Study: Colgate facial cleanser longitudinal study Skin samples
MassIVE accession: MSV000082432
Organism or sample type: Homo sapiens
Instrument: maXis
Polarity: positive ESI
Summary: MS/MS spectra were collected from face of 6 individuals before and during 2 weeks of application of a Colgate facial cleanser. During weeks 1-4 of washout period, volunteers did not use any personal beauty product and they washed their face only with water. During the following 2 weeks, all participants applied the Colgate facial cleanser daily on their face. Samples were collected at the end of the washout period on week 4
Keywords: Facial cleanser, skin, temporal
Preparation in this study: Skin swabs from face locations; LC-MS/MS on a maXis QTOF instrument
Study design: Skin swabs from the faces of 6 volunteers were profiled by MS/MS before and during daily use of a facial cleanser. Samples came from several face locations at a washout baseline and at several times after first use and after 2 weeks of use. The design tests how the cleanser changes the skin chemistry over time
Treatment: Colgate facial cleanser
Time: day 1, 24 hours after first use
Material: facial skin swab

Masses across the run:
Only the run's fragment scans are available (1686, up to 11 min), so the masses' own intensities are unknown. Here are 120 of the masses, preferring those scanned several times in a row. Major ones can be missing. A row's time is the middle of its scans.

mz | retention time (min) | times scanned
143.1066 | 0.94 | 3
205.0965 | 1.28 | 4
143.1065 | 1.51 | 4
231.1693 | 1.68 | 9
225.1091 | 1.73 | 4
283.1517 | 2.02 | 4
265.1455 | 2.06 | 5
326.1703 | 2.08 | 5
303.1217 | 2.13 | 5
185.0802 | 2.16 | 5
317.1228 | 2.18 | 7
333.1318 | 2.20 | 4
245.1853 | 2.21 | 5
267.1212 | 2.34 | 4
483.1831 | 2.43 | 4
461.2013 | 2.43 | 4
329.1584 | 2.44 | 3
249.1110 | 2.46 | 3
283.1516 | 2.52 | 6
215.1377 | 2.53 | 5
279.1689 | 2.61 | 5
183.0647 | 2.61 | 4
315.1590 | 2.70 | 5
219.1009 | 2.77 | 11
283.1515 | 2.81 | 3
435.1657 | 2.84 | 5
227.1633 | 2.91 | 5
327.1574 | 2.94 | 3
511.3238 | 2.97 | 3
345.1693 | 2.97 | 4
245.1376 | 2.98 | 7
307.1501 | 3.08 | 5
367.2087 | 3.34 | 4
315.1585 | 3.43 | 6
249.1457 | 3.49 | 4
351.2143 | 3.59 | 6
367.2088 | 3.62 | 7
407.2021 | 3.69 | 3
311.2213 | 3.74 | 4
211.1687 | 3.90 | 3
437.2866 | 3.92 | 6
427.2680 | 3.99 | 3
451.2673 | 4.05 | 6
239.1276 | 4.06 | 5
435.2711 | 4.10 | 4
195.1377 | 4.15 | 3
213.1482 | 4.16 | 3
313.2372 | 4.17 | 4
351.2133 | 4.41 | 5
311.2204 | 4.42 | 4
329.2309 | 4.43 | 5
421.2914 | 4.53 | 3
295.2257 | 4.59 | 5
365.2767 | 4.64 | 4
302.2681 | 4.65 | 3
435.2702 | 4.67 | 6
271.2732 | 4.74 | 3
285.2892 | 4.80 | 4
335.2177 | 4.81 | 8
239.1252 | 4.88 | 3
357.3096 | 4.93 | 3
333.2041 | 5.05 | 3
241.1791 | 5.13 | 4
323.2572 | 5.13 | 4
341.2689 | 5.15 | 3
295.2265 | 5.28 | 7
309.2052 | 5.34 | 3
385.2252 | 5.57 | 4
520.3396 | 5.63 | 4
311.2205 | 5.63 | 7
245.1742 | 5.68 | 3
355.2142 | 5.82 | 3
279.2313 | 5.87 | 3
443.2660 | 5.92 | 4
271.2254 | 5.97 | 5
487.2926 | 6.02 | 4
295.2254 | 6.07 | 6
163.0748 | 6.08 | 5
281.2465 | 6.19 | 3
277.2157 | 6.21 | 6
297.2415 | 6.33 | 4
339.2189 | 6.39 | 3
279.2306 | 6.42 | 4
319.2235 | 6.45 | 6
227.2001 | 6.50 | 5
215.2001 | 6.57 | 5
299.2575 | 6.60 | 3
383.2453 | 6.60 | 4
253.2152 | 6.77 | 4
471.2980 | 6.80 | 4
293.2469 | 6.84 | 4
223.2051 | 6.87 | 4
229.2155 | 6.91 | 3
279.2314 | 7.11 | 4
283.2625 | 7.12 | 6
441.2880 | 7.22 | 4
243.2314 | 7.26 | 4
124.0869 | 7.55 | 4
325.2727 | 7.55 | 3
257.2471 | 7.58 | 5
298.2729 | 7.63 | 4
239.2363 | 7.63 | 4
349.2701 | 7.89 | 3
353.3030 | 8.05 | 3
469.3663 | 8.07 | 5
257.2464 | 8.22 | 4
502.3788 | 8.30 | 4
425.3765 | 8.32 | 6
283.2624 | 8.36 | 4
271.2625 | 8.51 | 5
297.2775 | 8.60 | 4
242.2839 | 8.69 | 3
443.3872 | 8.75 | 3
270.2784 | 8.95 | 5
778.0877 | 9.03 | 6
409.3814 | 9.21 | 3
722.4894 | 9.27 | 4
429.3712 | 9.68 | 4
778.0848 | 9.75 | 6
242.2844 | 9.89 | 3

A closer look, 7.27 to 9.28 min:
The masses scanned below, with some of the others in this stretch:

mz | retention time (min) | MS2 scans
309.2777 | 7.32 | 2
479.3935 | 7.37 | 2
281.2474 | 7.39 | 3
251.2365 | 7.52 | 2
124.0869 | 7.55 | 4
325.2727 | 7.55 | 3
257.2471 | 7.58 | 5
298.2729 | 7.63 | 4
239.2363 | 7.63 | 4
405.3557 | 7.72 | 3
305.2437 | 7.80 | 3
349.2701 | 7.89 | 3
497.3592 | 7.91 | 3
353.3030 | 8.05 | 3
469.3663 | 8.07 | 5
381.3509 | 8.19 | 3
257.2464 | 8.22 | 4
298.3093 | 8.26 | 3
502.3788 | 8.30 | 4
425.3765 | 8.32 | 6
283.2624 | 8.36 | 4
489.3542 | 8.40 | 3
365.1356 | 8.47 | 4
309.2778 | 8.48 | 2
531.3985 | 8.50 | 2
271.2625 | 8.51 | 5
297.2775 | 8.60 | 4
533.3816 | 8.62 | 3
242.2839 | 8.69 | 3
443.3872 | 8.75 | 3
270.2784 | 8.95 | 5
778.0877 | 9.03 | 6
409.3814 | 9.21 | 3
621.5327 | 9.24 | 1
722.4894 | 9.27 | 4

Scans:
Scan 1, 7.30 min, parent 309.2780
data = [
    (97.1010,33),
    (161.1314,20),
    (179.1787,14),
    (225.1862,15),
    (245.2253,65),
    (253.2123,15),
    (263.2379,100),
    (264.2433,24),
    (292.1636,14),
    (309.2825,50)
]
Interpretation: Composition C20H37O2+; not identified further. Likely class: Fatty Acyls.
Peak formulas, by exact mass: m/z 97.1010 C7H13+; m/z 161.1314 C12H17+; m/z 179.1787 C13H23+; m/z 225.1862 C14H25O2+ (loss of C6H12); m/z 245.2253 C18H29+; m/z 263.2379 C18H31O+ (loss of C2H6O)

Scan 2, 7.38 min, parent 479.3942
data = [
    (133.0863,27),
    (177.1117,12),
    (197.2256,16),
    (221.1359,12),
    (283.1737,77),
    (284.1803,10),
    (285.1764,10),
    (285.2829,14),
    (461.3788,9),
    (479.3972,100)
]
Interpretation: Composition C26H55O7+; not identified further.
Peak formulas, by exact mass: m/z 197.2256 C14H29+; m/z 283.1737 C12H27O7+; m/z 479.3972 precursor
Structure candidates for C26H54O7 [M+H]+, most likely first: 3,6,9,12,15,18-Hexaoxadotriacontan-1-ol, CCCCCCCCCCCCCCOCCOCCOCCOCCOCCOCCO (0.29); CCCCCCCCOCCOCCOCCOCCOCCOCCOCCCCCC (0.08); CCCCCCCCCCCCCCC(O)COCCOCCOCCOCCOCCO (0.07); CCCCCCCOCCOCCOCCOCCOCCOCCOCCCCCCC (0.06); CCCCCCCCCCOCCOCCOCCOCCOCCOCCCCCCO (0.05); something else (0.45)

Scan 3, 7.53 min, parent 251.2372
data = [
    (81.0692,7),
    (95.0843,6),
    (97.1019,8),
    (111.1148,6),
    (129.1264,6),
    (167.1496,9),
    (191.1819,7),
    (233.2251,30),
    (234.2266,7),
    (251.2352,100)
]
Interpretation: Composition C17H31O+; not identified further.
Peak formulas, by exact mass: m/z 81.0692 C6H9+; m/z 95.0843 C7H11+; m/z 97.1019 C7H13+; m/z 129.1264 C8H17O+; m/z 233.2251 C17H29+ (loss of H2O); m/z 251.2352 precursor

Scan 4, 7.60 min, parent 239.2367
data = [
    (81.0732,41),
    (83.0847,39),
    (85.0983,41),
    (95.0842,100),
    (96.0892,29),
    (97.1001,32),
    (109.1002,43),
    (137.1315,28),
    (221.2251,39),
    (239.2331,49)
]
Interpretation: Composition C16H31O+; not identified further. Likely class: Fatty Acyls.
Peak formulas, by exact mass: m/z 83.0847 C6H11+; m/z 95.0842 C7H11+; m/z 97.1001 C7H13+; m/z 109.1002 C8H13+; m/z 137.1315 C10H17+; m/z 221.2251 C16H29+ (loss of H2O)

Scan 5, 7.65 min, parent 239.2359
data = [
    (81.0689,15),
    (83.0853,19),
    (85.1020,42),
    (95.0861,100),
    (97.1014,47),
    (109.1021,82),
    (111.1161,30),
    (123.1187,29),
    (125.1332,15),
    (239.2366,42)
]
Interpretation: Composition C16H31O+; not identified further. Likely class: Fatty Acyls.
Peak formulas, by exact mass: m/z 81.0689 C6H9+; m/z 83.0853 C6H11+; m/z 85.1020 C6H13+; m/z 95.0861 C7H11+; m/z 97.1014 C7H13+; m/z 109.1021 C8H13+; m/z 111.1161 C8H15+; m/z 125.1332 C9H17+; m/z 239.2366 precursor

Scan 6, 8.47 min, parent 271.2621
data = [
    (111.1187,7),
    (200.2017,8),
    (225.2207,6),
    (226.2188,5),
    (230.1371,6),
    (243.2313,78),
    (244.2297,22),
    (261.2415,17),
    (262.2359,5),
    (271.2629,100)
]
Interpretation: C17H35O2+; most likely C17H34O2 as [M+H]+. No structure assigned. Likely class: Fatty Acyls. A better scan would help confirm this.
Peak formulas, by exact mass: m/z 225.2207 C15H29O+ (loss of C2H6O); m/z 243.2313 C15H31O2+ (loss of C2H4); m/z 271.2629 precursor
Structure candidates for C17H34O2 [M+H]+, most likely first: Ethyl pentadecanoate, CCCCCCCCCCCCCCC(=O)OCC (0.35); something else (0.65)

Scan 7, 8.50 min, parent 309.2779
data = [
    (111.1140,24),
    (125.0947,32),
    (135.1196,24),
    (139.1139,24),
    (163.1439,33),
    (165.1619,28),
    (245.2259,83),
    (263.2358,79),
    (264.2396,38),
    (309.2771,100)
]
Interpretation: Probably FA 18:2 ethyl ester, C20H36O2, as [M+H]+.

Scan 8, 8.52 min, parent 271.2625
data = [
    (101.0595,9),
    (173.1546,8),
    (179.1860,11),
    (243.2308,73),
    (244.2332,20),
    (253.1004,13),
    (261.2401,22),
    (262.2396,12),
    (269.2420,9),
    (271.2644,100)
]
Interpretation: [M+H]+ of C17H34O2; a weak lead is Ethyl pentadecanoate, CCCCCCCCCCCCCCC(=O)OCC or something close to it.

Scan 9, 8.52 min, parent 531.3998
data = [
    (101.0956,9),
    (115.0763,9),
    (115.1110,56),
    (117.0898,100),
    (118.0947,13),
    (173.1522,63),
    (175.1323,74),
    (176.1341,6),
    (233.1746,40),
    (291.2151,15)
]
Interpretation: Low-mass fragments fit 115.0763 C6H11O2+.

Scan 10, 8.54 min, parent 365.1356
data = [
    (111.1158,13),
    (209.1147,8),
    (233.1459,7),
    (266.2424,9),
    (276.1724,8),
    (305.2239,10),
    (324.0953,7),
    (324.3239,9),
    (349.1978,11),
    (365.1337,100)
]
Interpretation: Ion formula probably C20H22NaO5+. Another ion of the same compound would help confirm this.

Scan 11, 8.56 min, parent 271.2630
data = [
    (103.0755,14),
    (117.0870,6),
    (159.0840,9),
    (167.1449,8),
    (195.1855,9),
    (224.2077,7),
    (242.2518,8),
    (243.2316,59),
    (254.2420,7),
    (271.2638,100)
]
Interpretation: [M+H]+ of C17H34O2; a weak lead is Ethyl pentadecanoate, CCCCCCCCCCCCCCC(=O)OCC or something close to it. Likely class: Fatty Acyls.
Peak formulas, by exact mass: m/z 103.0755 C5H11O2+; m/z 243.2316 C15H31O2+ (loss of C2H4); m/z 271.2638 precursor
Structure candidates for C17H34O2 [M+H]+, most likely first: Ethyl pentadecanoate, CCCCCCCCCCCCCCC(=O)OCC (0.33); something else (0.67)

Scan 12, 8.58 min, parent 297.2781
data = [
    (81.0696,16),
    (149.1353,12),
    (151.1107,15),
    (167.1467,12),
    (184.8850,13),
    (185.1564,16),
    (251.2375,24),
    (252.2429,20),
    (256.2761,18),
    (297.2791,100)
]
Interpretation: C19H37O2+; most likely C19H36O2 as [M+H]+. No structure assigned.
Peak formulas, by exact mass: m/z 81.0696 C6H9+; m/z 151.1107 C10H15O+; m/z 251.2375 C17H31O+ (loss of C2H6O); m/z 297.2791 precursor
Structure candidates for C19H36O2 [M+H]+, most likely first: octyl undec-10-enoate, C=CCCCCCCCCC(=O)OCCCCCCCC (0.17); 6-methylheptyl undec-10-enoate, C=CCCCCCCCCC(=O)OCCCCCC(C)C (0.12); hexadecyl prop-2-enoate, C=CC(=O)OCCCCCCCCCCCCCCCC (0.04); something else (0.67)

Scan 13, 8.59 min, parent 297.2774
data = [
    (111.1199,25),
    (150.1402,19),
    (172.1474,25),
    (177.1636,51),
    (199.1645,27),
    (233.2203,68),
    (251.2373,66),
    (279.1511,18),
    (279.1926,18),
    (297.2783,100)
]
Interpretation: Composition C19H37O2+; not identified further. A better scan would help confirm this. Much of the strong signal is not assigned to this ion.

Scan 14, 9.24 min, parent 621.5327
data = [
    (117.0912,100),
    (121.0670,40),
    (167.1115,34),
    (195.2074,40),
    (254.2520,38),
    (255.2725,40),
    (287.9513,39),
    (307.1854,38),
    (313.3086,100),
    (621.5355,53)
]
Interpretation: Ion formula probably C35H73O8+. A better scan would help confirm this.

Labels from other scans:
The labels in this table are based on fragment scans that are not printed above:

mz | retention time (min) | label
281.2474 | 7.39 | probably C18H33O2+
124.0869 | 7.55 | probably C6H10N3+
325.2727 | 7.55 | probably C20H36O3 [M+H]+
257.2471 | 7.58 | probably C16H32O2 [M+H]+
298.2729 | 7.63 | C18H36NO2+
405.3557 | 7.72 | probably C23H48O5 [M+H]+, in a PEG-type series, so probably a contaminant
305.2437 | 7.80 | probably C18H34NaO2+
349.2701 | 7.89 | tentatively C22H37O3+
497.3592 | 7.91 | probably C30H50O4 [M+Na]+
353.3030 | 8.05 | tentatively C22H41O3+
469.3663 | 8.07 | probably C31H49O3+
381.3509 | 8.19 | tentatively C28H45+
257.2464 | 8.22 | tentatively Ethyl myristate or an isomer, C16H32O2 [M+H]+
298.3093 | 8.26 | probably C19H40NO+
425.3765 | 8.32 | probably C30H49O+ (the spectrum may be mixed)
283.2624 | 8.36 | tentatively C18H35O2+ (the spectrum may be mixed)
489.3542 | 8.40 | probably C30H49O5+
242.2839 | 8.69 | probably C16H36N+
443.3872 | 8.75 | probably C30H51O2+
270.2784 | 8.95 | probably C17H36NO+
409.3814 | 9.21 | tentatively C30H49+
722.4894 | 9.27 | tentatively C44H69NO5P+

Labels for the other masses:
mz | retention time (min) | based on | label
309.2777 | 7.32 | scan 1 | C20H37O2+
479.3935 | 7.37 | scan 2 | C26H55O7+
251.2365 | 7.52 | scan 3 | C17H31O+
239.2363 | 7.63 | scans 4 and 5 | C16H31O+
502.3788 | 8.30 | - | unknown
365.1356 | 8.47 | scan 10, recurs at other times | tentatively C20H22NaO5+ (perhaps background, or a peak's tail)
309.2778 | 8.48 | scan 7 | likely FA 18:2 ethyl ester, C20H36O2 [M+H]+
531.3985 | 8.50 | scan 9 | unknown
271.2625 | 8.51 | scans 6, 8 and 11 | tentatively Ethyl pentadecanoate or an isomer, C17H34O2 [M+H]+
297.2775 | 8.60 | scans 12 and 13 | probably C19H36O2 [M+H]+
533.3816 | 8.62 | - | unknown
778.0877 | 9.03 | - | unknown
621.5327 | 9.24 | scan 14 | tentatively C35H73O8+